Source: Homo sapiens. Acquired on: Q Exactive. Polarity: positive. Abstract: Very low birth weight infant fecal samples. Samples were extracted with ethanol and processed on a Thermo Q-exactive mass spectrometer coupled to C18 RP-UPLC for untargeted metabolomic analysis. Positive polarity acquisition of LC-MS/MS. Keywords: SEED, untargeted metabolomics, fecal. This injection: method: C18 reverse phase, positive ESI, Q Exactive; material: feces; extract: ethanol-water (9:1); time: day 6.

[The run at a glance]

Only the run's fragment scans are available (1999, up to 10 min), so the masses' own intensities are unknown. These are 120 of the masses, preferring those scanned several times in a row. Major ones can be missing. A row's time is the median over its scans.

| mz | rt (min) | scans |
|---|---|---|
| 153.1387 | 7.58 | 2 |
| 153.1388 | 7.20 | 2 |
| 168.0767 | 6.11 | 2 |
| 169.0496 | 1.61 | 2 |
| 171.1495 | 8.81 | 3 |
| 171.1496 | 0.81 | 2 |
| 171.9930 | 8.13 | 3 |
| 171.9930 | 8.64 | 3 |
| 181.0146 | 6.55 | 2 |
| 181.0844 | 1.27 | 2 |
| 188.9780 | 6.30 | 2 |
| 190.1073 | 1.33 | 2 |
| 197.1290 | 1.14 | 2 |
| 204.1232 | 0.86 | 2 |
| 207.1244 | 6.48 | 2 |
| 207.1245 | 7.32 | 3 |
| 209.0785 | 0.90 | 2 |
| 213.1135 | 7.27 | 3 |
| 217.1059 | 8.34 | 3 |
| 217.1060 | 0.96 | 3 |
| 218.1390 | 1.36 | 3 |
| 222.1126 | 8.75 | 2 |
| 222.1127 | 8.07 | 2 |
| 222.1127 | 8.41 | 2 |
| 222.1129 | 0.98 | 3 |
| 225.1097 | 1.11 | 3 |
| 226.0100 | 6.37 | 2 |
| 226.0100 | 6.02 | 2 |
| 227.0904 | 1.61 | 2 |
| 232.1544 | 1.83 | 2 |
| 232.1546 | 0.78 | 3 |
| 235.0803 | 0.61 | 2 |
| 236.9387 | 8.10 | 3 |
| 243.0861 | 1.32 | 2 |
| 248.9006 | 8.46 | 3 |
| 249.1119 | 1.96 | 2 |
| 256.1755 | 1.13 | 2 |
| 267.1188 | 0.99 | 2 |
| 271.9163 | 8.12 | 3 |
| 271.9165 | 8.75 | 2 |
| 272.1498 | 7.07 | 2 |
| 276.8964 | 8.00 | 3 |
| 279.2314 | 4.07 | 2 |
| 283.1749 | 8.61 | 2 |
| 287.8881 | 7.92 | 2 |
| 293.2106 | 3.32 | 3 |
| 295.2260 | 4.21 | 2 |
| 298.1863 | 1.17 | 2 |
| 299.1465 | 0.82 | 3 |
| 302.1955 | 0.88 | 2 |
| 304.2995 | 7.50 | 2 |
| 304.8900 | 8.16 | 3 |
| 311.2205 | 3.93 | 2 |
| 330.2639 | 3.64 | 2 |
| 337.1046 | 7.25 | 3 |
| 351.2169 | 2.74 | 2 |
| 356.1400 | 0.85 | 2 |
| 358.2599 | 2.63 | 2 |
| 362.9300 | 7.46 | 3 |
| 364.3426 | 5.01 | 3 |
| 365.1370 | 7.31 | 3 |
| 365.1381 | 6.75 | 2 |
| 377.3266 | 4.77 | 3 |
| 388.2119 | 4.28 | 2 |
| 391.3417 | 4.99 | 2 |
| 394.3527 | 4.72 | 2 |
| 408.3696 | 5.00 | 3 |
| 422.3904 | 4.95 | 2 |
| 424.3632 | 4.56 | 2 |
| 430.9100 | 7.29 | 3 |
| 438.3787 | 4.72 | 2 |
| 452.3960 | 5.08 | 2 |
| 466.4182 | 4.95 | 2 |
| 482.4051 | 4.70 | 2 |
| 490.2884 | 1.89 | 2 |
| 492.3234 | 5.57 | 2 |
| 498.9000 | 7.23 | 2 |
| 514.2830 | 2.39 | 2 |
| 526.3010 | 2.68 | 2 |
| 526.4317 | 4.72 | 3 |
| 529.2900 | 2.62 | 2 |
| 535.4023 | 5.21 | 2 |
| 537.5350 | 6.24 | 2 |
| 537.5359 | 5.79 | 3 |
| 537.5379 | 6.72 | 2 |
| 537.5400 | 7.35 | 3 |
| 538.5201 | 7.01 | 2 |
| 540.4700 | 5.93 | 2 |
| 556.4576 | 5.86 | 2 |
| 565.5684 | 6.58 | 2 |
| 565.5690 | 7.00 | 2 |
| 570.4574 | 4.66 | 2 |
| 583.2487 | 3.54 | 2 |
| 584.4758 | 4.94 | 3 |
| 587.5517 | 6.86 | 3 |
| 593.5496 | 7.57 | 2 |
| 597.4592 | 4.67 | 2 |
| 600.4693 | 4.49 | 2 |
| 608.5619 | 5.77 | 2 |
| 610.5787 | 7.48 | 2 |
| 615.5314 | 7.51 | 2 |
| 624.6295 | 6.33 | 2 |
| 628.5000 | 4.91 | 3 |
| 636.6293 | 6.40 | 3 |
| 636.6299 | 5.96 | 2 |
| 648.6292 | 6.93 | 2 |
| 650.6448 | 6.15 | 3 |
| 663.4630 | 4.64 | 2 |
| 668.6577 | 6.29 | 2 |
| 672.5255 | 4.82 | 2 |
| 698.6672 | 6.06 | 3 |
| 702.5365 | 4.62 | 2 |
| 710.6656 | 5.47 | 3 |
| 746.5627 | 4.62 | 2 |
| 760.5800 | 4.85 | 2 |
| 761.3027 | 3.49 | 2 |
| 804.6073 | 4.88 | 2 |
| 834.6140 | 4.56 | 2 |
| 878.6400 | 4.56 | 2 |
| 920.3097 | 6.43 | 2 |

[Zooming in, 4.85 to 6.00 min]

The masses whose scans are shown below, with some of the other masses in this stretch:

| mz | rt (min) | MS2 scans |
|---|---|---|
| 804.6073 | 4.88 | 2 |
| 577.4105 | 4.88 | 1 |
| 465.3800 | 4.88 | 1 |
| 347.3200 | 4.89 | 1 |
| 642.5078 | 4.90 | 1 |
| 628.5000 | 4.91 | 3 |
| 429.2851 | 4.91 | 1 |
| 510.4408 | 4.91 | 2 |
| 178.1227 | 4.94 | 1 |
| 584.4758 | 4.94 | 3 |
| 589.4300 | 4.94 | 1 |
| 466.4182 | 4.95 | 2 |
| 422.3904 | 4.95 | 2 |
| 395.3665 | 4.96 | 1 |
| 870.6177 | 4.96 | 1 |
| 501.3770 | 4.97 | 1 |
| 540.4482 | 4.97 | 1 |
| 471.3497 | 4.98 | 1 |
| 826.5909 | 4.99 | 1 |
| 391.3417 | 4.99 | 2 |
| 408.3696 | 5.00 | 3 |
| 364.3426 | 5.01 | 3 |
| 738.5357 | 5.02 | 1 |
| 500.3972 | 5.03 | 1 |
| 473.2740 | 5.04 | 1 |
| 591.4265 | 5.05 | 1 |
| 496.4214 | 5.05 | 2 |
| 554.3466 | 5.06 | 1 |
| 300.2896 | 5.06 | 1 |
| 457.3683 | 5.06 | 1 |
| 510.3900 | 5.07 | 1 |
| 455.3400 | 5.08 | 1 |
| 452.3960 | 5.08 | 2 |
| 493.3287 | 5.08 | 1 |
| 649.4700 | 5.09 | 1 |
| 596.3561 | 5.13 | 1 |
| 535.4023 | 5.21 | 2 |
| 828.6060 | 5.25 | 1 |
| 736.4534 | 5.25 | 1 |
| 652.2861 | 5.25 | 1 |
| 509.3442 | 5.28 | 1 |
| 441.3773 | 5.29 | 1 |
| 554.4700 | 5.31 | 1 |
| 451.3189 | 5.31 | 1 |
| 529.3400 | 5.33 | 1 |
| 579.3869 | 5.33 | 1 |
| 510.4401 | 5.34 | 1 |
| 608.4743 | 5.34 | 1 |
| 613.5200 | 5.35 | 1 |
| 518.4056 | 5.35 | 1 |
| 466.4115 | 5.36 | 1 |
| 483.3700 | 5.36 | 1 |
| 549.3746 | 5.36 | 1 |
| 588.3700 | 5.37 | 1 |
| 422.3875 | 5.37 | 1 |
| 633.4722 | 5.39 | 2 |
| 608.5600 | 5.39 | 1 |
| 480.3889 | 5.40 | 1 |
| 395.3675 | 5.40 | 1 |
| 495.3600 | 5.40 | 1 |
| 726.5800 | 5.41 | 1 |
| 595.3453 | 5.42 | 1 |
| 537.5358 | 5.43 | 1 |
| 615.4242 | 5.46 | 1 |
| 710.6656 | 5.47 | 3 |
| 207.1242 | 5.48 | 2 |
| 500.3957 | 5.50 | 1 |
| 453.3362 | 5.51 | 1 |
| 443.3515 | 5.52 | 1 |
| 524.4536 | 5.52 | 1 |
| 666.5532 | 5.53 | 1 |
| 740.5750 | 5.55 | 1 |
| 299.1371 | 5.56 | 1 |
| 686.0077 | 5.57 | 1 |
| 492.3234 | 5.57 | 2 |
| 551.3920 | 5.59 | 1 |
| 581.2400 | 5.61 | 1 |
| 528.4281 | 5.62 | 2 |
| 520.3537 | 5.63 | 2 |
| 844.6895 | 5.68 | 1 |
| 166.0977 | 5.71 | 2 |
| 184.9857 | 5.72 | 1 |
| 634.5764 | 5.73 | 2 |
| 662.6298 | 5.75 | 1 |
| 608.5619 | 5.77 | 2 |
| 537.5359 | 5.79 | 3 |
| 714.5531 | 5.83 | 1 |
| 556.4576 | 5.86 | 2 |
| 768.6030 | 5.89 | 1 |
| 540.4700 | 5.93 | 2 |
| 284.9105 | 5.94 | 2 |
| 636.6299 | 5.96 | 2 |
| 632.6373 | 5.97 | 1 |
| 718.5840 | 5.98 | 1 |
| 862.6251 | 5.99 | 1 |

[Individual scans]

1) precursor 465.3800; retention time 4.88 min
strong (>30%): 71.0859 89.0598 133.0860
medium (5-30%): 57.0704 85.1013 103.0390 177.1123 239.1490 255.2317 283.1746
C25H53O7+; most likely C25H52O7 as [M+H]+. No structure assigned. Class: Organooxygen compounds.
Peak assignments: m/z 283.1746 C12H27O7+; m/z 255.2317 C16H31O2+; m/z 239.1490 C10H23O6+; m/z 103.0390 C4H7O3+; m/z 85.1013 C6H13+; m/z 71.0859 C5H11+; m/z 57.0704 C4H9+

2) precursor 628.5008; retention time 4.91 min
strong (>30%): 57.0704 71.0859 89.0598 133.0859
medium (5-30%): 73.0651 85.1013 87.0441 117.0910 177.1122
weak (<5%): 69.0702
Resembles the [M+NH4]+ spectrum of Polidocanol (CCCCCCCCCCCCOCCOCCOCCOCCOCCOCCOCCOCCOCCO, m/z 600.4681); the precursor differs by +C2H4. 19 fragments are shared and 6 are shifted. Ion C32H70NO10+, neutral C32H66O10. Most simply C2H4 more (chain two carbons longer, or two methyls), position undetermined.
Peak assignments: m/z 177.1122 C8H17O4+; m/z 133.0859 C6H13O3+; m/z 117.0910 C6H13O2+; m/z 89.0598 C4H9O2+; m/z 87.0441 C4H7O2+; m/z 85.1013 C6H13+; m/z 73.0651 C4H9O+; m/z 71.0859 C5H11+; m/z 69.0702 C5H9+; m/z 57.0704 C4H9+

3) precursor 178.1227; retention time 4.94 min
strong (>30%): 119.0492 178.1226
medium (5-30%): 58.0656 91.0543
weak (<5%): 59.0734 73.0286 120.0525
Ion formula C11H16NO+; adduct and structure open. Class: Benzene and substituted derivatives.
Peak assignments: m/z 178.1226 C11H16NO+ precursor; m/z 119.0492 C8H7O+ loss of C3H9N; m/z 91.0543 C7H7+ loss of C4H9NO; m/z 58.0656 C3H8N+
Candidates for C11H16NO [M]+, with the chance of each: (3-formylphenyl)methyl-trimethylazanium, C[N+](C)(C)Cc1cccc(C=O)c1: 34%; (2-formylphenyl)methyl-trimethylazanium, C[N+](C)(C)Cc1ccccc1C=O: 27%; trimethyl(phenacyl)azanium, C[N+](C)(C)CC(=O)c1ccccc1: 16%; (4-formylphenyl)methyl-trimethylazanium, C[N+](C)(C)Cc1ccc(C=O)cc1: 4%; something else: 19%

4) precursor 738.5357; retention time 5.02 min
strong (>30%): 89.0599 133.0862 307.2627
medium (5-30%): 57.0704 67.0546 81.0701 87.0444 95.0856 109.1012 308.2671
[M+NH4]+ of C38H72O12; a weak lead is CCCCCC=CCC=CCCCCCCCC(=O)OCCOCCOCCOCCOCCOCCOCCOCCOCCOCCO or something close to it.
Peak assignments: m/z 307.2627 C20H35O2+; m/z 133.0862 C6H13O3+; m/z 109.1012 C8H13+; m/z 95.0856 C7H11+; m/z 89.0599 C4H9O2+; m/z 87.0444 C4H7O2+; m/z 81.0701 C6H9+; m/z 67.0546 C5H7+; m/z 57.0704 C4H9+

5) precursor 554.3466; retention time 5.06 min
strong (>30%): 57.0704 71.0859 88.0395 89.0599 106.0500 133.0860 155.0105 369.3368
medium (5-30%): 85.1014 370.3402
Likely the lipid LPS 20:0 (C26H52NO9P, [M+H]+).
Peak assignments: m/z 369.3368 C23H45O3+; m/z 155.0105 C3H8O5P+; m/z 133.0860 C6H13O3+; m/z 106.0500 C3H8NO3+; m/z 89.0599 C4H9O2+; m/z 88.0395 C3H6NO2+; m/z 85.1014 C6H13+; m/z 71.0859 C5H11+; m/z 57.0704 C4H9+

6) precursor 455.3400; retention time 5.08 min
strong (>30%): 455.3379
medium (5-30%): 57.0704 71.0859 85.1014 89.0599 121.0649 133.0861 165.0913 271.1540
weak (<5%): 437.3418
By mass alone: 133.0861 C6H13O3+, 121.0649 C8H9O+, 89.0599 C4H9O2+, 85.1014 C6H13+, 71.0859 C5H11+, 57.0704 C4H9+. Often a marker: 133.0861 (polyethylene glycol unit), 89.0599 (polyethylene glycol unit); isomers are possible. Formula: undetermined. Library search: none.

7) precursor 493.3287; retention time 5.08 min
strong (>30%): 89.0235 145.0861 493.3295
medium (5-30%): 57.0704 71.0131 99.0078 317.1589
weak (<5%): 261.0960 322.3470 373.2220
Tentative composition C30H46NaO4+. This scan alone may not settle the call.
Peak assignments: m/z 493.3295 C30H46NaO4+ precursor; m/z 145.0861 C7H13O3+; m/z 99.0078 C4H3O3+; m/z 89.0235 C3H5O3+; m/z 71.0131 C3H3O2+; m/z 57.0704 C4H9+
Candidates for C30H46O4 [M+Na]+, with the chance of each: enoxolone, CC1(C(=O)O)CCC2(C)CCC3(C)C(=CC(=O)C4C5(C)CCC(O)C(C)(C)C5CCC43C)C2C1: 15%; something else: 85%

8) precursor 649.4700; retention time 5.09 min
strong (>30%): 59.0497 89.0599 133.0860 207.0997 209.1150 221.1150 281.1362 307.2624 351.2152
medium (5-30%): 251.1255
By mass alone: 89.0599 C4H9O2+, 59.0497 C3H7O+. Often a marker: 89.0599 (polyethylene glycol unit); isomers are possible. Formula: undetermined. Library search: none.

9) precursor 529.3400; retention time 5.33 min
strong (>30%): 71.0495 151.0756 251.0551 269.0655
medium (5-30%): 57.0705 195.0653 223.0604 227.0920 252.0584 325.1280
Tentative composition C28H49O9+.
Peak assignments: m/z 269.0655 C12H13O7+; m/z 251.0551 C12H11O6+; m/z 227.0920 C11H15O5+; m/z 223.0604 C11H11O5+; m/z 195.0653 C10H11O4+; m/z 151.0756 C9H11O2+; m/z 71.0495 C4H7O+; m/z 57.0705 C4H9+

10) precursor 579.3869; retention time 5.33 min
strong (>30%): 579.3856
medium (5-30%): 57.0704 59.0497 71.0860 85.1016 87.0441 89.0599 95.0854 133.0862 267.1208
Tentative composition C31H56NaO8+.
Peak assignments: m/z 579.3856 C31H56NaO8+ precursor; m/z 267.1208 C12H20NaO5+; m/z 95.0854 C7H11+; m/z 87.0441 C4H7O2+; m/z 85.1016 C6H13+; m/z 71.0860 C5H11+; m/z 59.0497 C3H7O+; m/z 57.0704 C4H9+

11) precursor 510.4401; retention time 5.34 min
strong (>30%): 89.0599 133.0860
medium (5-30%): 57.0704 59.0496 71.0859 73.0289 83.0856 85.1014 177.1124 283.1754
[M+NH4]+ of C27H56O7; a weak lead is CCCCCCCCCCCCCCCOCCOCCOCCOCCOCCOCCO or something close to it.
Peak assignments: m/z 283.1754 C12H27O7+; m/z 85.1014 C6H13+; m/z 83.0856 C6H11+; m/z 73.0289 C3H5O2+; m/z 71.0859 C5H11+; m/z 59.0496 C3H7O+; m/z 57.0704 C4H9+
Candidates for C27H56O7 [M+NH4]+, with the chance of each: CCCCCCCCCCCCCCCOCCOCCOCCOCCOCCOCCO: 33%; something else: 67%

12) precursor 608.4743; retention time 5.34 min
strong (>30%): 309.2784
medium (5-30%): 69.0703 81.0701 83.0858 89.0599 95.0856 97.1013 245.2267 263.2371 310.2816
C32H66NO9+; most likely C32H62O9 as [M+NH4]+. No structure assigned. This scan alone may not settle the call.
Peak assignments: m/z 309.2784 C20H37O2+; m/z 263.2371 C18H31O+; m/z 245.2267 C18H29+; m/z 97.1013 C7H13+; m/z 95.0856 C7H11+; m/z 83.0858 C6H11+; m/z 81.0701 C6H9+; m/z 69.0703 C5H9+
Candidates for C32H62O9 [M+NH4]+, with the chance of each: CCCCCCCCC=CCCCCCCCC(=O)OCCOCCOCCOCCOCCOCCOCCO (in silico): 12%; something else: 88%

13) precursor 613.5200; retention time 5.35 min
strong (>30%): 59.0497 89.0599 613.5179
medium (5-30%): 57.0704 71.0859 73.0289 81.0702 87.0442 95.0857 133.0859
Tentative composition C38H70NaO4+. This ion alone may not settle the call.
Peak assignments: m/z 613.5179 C38H70NaO4+ precursor; m/z 95.0857 C7H11+; m/z 87.0442 C4H7O2+; m/z 81.0702 C6H9+; m/z 73.0289 C3H5O2+; m/z 71.0859 C5H11+; m/z 59.0497 C3H7O+; m/z 57.0704 C4H9+

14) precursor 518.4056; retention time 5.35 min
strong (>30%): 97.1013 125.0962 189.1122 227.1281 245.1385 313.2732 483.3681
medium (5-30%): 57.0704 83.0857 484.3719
Tentative composition C28H56NO7+.
Peak assignments: m/z 483.3681 C28H51O6+ loss of H2O + NH3; m/z 313.2732 C19H37O3+; m/z 245.1385 C12H21O5+; m/z 227.1281 C12H19O4+; m/z 189.1122 C9H17O4+; m/z 125.0962 C8H13O+; m/z 97.1013 C7H13+; m/z 83.0857 C6H11+; m/z 57.0704 C4H9+

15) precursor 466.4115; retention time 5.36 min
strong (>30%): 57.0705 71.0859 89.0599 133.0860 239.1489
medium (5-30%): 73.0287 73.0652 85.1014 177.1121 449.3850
[M+NH4]+ of C25H52O6; a weak lead is CCCCCCCCCCCCCCCOCCOCCOCCOCCOCCO or something close to it. Class: Organooxygen compounds.
Peak assignments: m/z 449.3850 C25H53O6+ loss of NH3; m/z 239.1489 C10H23O6+; m/z 85.1014 C6H13+; m/z 73.0652 C4H9O+; m/z 73.0287 C3H5O2+; m/z 71.0859 C5H11+; m/z 57.0705 C4H9+

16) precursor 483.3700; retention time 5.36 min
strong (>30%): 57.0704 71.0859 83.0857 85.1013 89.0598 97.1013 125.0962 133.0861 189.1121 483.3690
Tentative composition C28H51O6+. Possibly formed in the source.
Peak assignments: m/z 483.3690 C28H51O6+ precursor; m/z 189.1121 C9H17O4+; m/z 125.0962 C8H13O+; m/z 97.1013 C7H13+; m/z 85.1013 C6H13+; m/z 83.0857 C6H11+; m/z 71.0859 C5H11+; m/z 57.0704 C4H9+

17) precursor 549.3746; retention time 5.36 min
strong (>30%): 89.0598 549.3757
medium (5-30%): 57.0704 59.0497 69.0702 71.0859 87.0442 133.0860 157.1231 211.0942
Tentative composition C30H54NaO7+.
Peak assignments: m/z 549.3757 C30H54NaO7+ precursor; m/z 211.0942 C9H16NaO4+; m/z 157.1231 C9H17O2+; m/z 87.0442 C4H7O2+; m/z 71.0859 C5H11+; m/z 69.0702 C5H9+; m/z 59.0497 C3H7O+; m/z 57.0704 C4H9+

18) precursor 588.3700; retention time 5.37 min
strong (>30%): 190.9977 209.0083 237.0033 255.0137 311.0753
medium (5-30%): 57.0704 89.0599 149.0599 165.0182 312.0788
By mass alone: 89.0599 C4H9O2+, 57.0704 C4H9+. Often a marker: 89.0599 (polyethylene glycol unit); isomers are possible. Formula: undetermined. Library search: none.

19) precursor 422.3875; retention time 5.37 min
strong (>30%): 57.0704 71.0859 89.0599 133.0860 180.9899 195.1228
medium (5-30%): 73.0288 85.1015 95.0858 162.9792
By mass alone: 95.0858 C7H11+, 89.0599 C4H9O2+, 85.1015 C6H13+, 73.0288 C3H5O2+, 71.0859 C5H11+, 57.0704 C4H9+. Often a marker: 89.0599 (polyethylene glycol unit); isomers are possible. Formula: undetermined. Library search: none.

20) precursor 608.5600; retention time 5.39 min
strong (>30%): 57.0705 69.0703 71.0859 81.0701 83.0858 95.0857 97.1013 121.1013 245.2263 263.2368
C38H74NO4+; most likely C38H70O4 as [M+NH4]+. No structure assigned.
Peak assignments: m/z 263.2368 C18H31O+; m/z 245.2263 C18H29+; m/z 121.1013 C9H13+; m/z 97.1013 C7H13+; m/z 95.0857 C7H11+; m/z 83.0858 C6H11+; m/z 81.0701 C6H9+; m/z 71.0859 C5H11+; m/z 69.0703 C5H9+; m/z 57.0705 C4H9+

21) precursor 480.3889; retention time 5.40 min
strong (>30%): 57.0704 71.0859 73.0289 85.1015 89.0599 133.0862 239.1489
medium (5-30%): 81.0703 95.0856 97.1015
C25H54NO7+; most likely C25H50O7 as [M+NH4]+. No structure assigned. Class: Carboxylic acids and derivatives.
Peak assignments: m/z 239.1489 C10H23O6+; m/z 97.1015 C7H13+; m/z 95.0856 C7H11+; m/z 85.1015 C6H13+; m/z 81.0703 C6H9+; m/z 73.0289 C3H5O2+; m/z 71.0859 C5H11+; m/z 57.0704 C4H9+
Candidates for C25H50O7 [M+NH4]+, with the chance of each: CCCCCCCCCCCCCCOCCOCCOCCOCCOCCOC=O (in silico): 11%; CCCCCCCCCCCCCOCCOCCOCCOCCOCCOC(C)=O: 5%; something else: 84%

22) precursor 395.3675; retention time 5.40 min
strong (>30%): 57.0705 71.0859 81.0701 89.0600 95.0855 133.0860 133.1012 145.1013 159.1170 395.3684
C29H47+; most likely C29H50O2 as [M+H-2H2O]+. No structure assigned. Class: Steroids and steroid derivatives.
Peak assignments: m/z 395.3684 C29H47+ precursor; m/z 159.1170 C12H15+; m/z 145.1013 C11H13+; m/z 133.1012 C10H13+; m/z 95.0855 C7H11+; m/z 81.0701 C6H9+; m/z 71.0859 C5H11+; m/z 57.0705 C4H9+

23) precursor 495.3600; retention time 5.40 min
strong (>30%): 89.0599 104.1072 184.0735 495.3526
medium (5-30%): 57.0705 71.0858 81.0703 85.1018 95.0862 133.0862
By mass alone: 133.0862 C6H13O3+, 104.1072 C5H14NO+, 95.0862 C7H11+, 89.0599 C4H9O2+, 85.1018 C6H13+, 81.0703 C6H9+, 71.0858 C5H11+, 57.0705 C4H9+. Often a marker: 133.0862 (polyethylene glycol unit), 104.1072 (choline), 89.0599 (polyethylene glycol unit); isomers are possible. Formula: undetermined. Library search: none.

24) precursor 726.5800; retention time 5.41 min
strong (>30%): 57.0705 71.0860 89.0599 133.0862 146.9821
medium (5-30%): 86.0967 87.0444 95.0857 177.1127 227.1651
By mass alone: 133.0862 C6H13O3+, 95.0857 C7H11+, 89.0599 C4H9O2+, 87.0444 C4H7O2+, 86.0967 C5H12N+, 71.0860 C5H11+, 57.0705 C4H9+. Often a marker: 133.0862 (polyethylene glycol unit), 89.0599 (polyethylene glycol unit), 86.0967 (leucine or isoleucine immonium); isomers are possible. Formula: undetermined. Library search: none.

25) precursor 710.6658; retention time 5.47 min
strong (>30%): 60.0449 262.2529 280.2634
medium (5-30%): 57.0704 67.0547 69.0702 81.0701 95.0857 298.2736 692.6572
Tentative composition C44H88NO5+.
Peak assignments: m/z 692.6572 C44H86NO4+ loss of H2O; m/z 298.2736 C18H36NO2+; m/z 280.2634 C18H34NO+; m/z 262.2529 C18H32N+; m/z 95.0857 C7H11+; m/z 81.0701 C6H9+; m/z 69.0702 C5H9+; m/z 67.0547 C5H7+; m/z 60.0449 C2H6NO+; m/z 57.0704 C4H9+

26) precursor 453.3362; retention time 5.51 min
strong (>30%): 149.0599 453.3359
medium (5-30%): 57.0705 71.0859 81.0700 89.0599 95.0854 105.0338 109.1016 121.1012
Ion formula C30H45O3+; adduct and structure open. This scan alone may not settle the call.
Peak assignments: m/z 453.3359 C30H45O3+ precursor; m/z 149.0599 C9H9O2+; m/z 121.1012 C9H13+; m/z 109.1016 C8H13+; m/z 105.0338 C7H5O+; m/z 95.0854 C7H11+; m/z 81.0700 C6H9+; m/z 71.0859 C5H11+; m/z 57.0705 C4H9+

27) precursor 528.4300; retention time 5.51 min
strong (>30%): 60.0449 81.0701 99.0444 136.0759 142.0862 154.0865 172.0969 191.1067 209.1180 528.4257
By mass alone: 154.0865 C8H12NO2+, 136.0759 C8H10NO+, 99.0444 C5H7O2+, 81.0701 C6H9+, 60.0449 C2H6NO+. Often a marker: 136.0759 (tyrosine immonium); isomers are possible. Formula: undetermined. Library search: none.

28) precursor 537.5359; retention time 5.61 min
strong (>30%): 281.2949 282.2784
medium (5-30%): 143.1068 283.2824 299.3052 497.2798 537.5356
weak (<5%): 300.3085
[M+H]+ of C34H68N2O2; a weak lead is N-[2-(hexadecanoylamino)ethyl]hexadecanamide, CCCCCCCCCCCCCCCC(=O)NCCNC(=O)CCCCCCCCCCCCCCC or something close to it. Class: Fatty Acyls.
Peak assignments: m/z 537.5356 C34H69N2O2+ precursor; m/z 299.3052 C18H39N2O+; m/z 282.2784 C18H36NO+; m/z 281.2949 C18H37N2+; m/z 143.1068 C8H15O2+

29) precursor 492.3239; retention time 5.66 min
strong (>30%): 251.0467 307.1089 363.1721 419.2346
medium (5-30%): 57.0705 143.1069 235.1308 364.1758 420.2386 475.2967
[M+NH4]+ of C28H43O4P; best candidate, uncertain: bis(2,4-ditert-butylphenyl) hydrogen phosphate, CC(C)(C)c1ccc(OP(=O)(O)Oc2ccc(C(C)(C)C)cc2C(C)(C)C)c(C(C)(C)C)c1.
Peak assignments: m/z 475.2967 C28H44O4P+ loss of NH3; m/z 419.2346 C24H36O4P+ loss of C4H11N; m/z 363.1721 C20H28O4P+; m/z 307.1089 C16H20O4P+; m/z 251.0467 C12H12O4P+; m/z 57.0705 C4H9+
Candidates for C28H43O4P [M+NH4]+, with the chance of each: bis(2,4-ditert-butylphenyl) hydrogen phosphate, CC(C)(C)c1ccc(OP(=O)(O)Oc2ccc(C(C)(C)C)cc2C(C)(C)C)c(C(C)(C)C)c1: 63%; bis(2,6-ditert-butylphenyl) hydrogen phosphate, CC(C)(C)c1cccc(C(C)(C)C)c1OP(=O)(O)Oc1c(C(C)(C)C)cccc1C(C)(C)C: 4%; bis(3,5-ditert-butylphenyl) hydrogen phosphate, CC(C)(C)c1cc(OP(=O)(O)Oc2cc(C(C)(C)C)cc(C(C)(C)C)c2)cc(C(C)(C)C)c1: 3%; something else: 30%

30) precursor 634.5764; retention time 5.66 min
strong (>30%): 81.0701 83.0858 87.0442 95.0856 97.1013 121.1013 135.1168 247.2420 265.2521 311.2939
Tentative composition C40H76NO4+.
Peak assignments: m/z 311.2939 C20H39O2+; m/z 265.2521 C18H33O+; m/z 247.2420 C18H31+; m/z 135.1168 C10H15+; m/z 121.1013 C9H13+; m/z 97.1013 C7H13+; m/z 95.0856 C7H11+; m/z 87.0442 C4H7O2+; m/z 83.0858 C6H11+; m/z 81.0701 C6H9+

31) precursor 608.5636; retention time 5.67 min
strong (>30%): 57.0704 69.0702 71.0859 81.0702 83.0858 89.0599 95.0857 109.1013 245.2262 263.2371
Tentative composition C38H74NO4+.
Peak assignments: m/z 263.2371 C18H31O+; m/z 245.2262 C18H29+; m/z 109.1013 C8H13+; m/z 95.0857 C7H11+; m/z 83.0858 C6H11+; m/z 81.0702 C6H9+; m/z 71.0859 C5H11+; m/z 69.0702 C5H9+; m/z 57.0704 C4H9+

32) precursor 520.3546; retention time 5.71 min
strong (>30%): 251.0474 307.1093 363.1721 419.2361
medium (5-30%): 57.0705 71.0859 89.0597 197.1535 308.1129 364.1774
[M+NH4]+ of C30H47O4P; best candidate, uncertain: bis(2,4-ditert-butylphenyl) ethyl phosphate, CCOP(=O)(Oc1ccc(C(C)(C)C)cc1C(C)(C)C)Oc1ccc(C(C)(C)C)cc1C(C)(C)C.
Peak assignments: m/z 419.2361 C24H36O4P+; m/z 363.1721 C20H28O4P+; m/z 307.1093 C16H20O4P+; m/z 251.0474 C12H12O4P+; m/z 71.0859 C5H11+; m/z 57.0705 C4H9+
Candidates for C30H47O4P [M+NH4]+, with the chance of each: bis(2,4-ditert-butylphenyl) ethyl phosphate, CCOP(=O)(Oc1ccc(C(C)(C)C)cc1C(C)(C)C)Oc1ccc(C(C)(C)C)cc1C(C)(C)C: 62%; something else: 38%

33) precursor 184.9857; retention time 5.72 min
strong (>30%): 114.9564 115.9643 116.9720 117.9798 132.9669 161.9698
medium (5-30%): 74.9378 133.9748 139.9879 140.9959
Likely inorganic or metal-containing ion.

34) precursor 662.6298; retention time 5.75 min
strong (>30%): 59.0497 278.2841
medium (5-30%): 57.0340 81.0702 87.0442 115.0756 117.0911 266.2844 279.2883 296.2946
By mass alone: 115.0756 C6H11O2+, 87.0442 C4H7O2+, 81.0702 C6H9+, 59.0497 C3H7O+, 57.0340 C3H5O+. Formula: undetermined. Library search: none.

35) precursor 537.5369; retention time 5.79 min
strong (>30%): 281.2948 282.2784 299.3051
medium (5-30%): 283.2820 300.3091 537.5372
[M+H]+ of C34H68N2O2; a weak lead is N-[2-(hexadecanoylamino)ethyl]hexadecanamide, CCCCCCCCCCCCCCCC(=O)NCCNC(=O)CCCCCCCCCCCCCCC or something close to it.
Peak assignments: m/z 537.5372 C34H69N2O2+ precursor; m/z 299.3051 C18H39N2O+; m/z 282.2784 C18H36NO+; m/z 281.2948 C18H37N2+

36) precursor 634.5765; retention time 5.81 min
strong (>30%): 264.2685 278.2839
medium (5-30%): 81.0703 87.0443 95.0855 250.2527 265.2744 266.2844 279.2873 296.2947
A weak lead: Cer 40:3;O3, C40H75NO4, [M+H]+.
Peak assignments: m/z 296.2947 C19H38NO+; m/z 278.2839 C19H36N+; m/z 266.2844 C18H36N+; m/z 264.2685 C18H34N+; m/z 250.2527 C17H32N+; m/z 95.0855 C7H11+; m/z 87.0443 C4H7O2+; m/z 81.0703 C6H9+

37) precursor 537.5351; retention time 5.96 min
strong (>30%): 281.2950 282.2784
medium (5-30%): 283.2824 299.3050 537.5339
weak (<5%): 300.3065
[M+H]+ of C34H68N2O2; a weak lead is N-[2-(hexadecanoylamino)ethyl]hexadecanamide, CCCCCCCCCCCCCCCC(=O)NCCNC(=O)CCCCCCCCCCCCCCC or something close to it. Class: Fatty Acyls.
Peak assignments: m/z 537.5339 C34H69N2O2+ precursor; m/z 299.3050 C18H39N2O+; m/z 282.2784 C18H36NO+; m/z 281.2950 C18H37N2+

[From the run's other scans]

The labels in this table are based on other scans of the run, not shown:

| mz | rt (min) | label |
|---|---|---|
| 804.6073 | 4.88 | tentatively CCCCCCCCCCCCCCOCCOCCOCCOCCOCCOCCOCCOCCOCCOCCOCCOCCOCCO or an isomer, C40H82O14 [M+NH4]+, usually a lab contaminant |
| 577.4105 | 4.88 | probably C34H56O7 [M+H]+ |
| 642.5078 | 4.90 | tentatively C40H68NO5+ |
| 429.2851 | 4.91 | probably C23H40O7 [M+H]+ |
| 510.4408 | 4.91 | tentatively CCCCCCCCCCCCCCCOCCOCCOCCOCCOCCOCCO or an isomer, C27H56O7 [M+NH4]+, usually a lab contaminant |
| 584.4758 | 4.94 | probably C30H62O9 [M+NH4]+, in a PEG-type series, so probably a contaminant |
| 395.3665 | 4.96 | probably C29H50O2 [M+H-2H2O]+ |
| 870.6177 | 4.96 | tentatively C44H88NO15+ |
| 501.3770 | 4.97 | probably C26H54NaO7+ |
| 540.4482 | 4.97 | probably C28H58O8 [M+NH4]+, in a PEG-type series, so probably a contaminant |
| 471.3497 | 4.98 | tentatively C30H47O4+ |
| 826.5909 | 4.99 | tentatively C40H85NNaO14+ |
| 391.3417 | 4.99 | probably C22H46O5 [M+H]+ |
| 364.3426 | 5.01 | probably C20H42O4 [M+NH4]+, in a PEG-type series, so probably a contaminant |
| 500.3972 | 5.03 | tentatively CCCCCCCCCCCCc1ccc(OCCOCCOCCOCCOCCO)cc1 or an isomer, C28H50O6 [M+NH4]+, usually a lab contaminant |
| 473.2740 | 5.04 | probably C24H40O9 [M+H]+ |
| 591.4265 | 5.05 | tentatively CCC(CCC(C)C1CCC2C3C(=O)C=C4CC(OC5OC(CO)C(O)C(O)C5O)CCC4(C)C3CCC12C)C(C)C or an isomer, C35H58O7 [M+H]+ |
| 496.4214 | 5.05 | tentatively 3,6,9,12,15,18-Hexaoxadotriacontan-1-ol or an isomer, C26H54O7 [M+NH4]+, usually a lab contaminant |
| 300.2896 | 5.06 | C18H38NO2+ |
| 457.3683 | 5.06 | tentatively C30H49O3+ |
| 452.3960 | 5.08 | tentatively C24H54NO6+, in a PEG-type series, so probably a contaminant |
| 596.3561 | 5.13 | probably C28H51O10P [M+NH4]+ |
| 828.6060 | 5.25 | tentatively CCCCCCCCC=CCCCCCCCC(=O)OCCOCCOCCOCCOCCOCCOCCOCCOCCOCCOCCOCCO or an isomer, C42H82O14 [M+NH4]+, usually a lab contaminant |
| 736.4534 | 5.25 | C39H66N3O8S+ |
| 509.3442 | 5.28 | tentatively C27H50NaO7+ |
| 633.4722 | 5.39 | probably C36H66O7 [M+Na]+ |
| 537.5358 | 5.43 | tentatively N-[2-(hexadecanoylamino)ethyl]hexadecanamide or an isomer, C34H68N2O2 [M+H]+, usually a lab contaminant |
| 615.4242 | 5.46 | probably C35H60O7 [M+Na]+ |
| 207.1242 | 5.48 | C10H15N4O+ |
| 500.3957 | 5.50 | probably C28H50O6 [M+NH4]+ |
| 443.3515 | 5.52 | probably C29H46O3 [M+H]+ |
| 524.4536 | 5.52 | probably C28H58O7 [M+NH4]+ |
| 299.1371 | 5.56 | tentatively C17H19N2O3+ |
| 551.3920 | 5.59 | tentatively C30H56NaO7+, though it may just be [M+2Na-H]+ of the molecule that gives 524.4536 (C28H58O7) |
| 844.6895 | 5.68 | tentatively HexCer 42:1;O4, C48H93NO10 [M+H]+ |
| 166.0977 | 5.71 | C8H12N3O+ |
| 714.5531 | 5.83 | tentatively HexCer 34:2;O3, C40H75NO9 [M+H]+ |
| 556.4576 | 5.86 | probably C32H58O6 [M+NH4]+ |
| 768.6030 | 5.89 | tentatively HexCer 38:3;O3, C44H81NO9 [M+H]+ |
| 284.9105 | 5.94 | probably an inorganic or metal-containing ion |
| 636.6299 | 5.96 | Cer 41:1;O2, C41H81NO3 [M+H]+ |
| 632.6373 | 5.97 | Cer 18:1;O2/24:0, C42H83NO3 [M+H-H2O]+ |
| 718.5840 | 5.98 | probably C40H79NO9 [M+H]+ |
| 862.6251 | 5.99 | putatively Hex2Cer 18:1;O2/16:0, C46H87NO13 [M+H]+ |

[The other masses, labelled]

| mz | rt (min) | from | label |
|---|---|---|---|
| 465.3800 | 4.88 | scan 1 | probably C25H52O7 [M+H]+ |
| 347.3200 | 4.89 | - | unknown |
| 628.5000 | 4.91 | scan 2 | probably C32H66O10 [M+NH4]+, in a PEG-type series, so probably a contaminant |
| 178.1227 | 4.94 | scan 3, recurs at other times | C11H16NO+ (perhaps background, or a peak's tail) |
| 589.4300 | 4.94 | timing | probably [M+Na]+ of the molecule that gives 584.4758 (C30H62O9), in a PEG-type series, so probably a contaminant |
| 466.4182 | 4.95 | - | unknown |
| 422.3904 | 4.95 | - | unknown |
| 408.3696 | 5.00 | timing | probably [M+NH4]+ of the molecule that gives 391.3417 (C22H46O5) |
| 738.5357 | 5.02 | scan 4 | tentatively CCCCCC=CCC=CCCCCCCCC(=O)OCCOCCOCCOCCOCCOCCOCCOCCOCCOCCO or an isomer, C38H72O12 [M+NH4]+, usually a lab contaminant |
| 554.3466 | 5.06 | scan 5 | likely LPS 20:0, C26H52NO9P [M+H]+ |
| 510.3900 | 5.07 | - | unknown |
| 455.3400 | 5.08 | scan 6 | unknown |
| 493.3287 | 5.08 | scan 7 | tentatively C30H46NaO4+ |
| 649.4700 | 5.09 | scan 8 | unknown |
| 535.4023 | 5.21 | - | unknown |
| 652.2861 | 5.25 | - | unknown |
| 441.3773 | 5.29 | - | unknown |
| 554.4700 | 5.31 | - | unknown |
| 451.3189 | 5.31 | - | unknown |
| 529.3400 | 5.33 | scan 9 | tentatively C28H49O9+ |
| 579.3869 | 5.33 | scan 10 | tentatively C31H56NaO8+ |
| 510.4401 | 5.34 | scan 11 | tentatively CCCCCCCCCCCCCCCOCCOCCOCCOCCOCCOCCO or an isomer, C27H56O7 [M+NH4]+, usually a lab contaminant |
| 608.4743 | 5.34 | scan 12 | probably C32H62O9 [M+NH4]+, in a PEG-type series, so probably a contaminant |
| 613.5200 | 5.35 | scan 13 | tentatively C38H70NaO4+ |
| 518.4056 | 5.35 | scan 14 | tentatively C28H56NO7+ |
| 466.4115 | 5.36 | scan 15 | tentatively CCCCCCCCCCCCCCCOCCOCCOCCOCCOCCO or an isomer, C25H52O6 [M+NH4]+, usually a lab contaminant |
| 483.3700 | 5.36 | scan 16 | tentatively C28H51O6+ |
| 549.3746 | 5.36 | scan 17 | tentatively C30H54NaO7+ |
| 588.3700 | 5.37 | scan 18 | unknown |
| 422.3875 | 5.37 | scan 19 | unknown |
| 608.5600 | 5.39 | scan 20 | probably C38H70O4 [M+NH4]+ |
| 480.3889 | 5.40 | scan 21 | probably C25H50O7 [M+NH4]+ |
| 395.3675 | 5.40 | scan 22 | probably C29H50O2 [M+H-2H2O]+ |
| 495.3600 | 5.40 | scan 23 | unknown |
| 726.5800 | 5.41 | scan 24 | unknown |
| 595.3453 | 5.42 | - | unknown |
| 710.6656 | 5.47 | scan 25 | tentatively C44H88NO5+ |
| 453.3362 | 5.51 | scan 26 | probably C30H45O3+ |
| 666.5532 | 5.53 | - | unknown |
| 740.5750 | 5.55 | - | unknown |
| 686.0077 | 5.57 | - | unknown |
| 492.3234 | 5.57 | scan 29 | tentatively bis(2,4-ditert-butylphenyl) hydrogen phosphate, C28H43O4P [M+NH4]+, usually a lab contaminant |
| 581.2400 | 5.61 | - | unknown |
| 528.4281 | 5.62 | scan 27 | unknown |
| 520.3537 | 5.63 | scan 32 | tentatively bis(2,4-ditert-butylphenyl) ethyl phosphate, C30H47O4P [M+NH4]+, usually a lab contaminant |
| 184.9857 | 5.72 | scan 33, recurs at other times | probably an inorganic or metal-containing ion (perhaps background, or a peak's tail) |
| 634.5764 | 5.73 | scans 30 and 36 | tentatively Cer 40:3;O3, C40H75NO4 [M+H]+ |
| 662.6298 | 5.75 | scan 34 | unknown |
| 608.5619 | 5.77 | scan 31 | tentatively C38H74NO4+ |
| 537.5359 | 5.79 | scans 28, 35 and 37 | tentatively N-[2-(hexadecanoylamino)ethyl]hexadecanamide or an isomer, C34H68N2O2 [M+H]+, usually a lab contaminant |
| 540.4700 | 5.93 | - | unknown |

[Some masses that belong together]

- At 4.94 min, 2 masses probably come from one molecule, C30H62O9, in a PEG-type series, so probably a contaminant: 584.4758 [M+NH4]+ and 589.4300 [M+Na]+.
- At 4.99 min, 2 masses probably come from one molecule, C22H46O5: 391.3417 [M+H]+ and 408.3696 [M+NH4]+.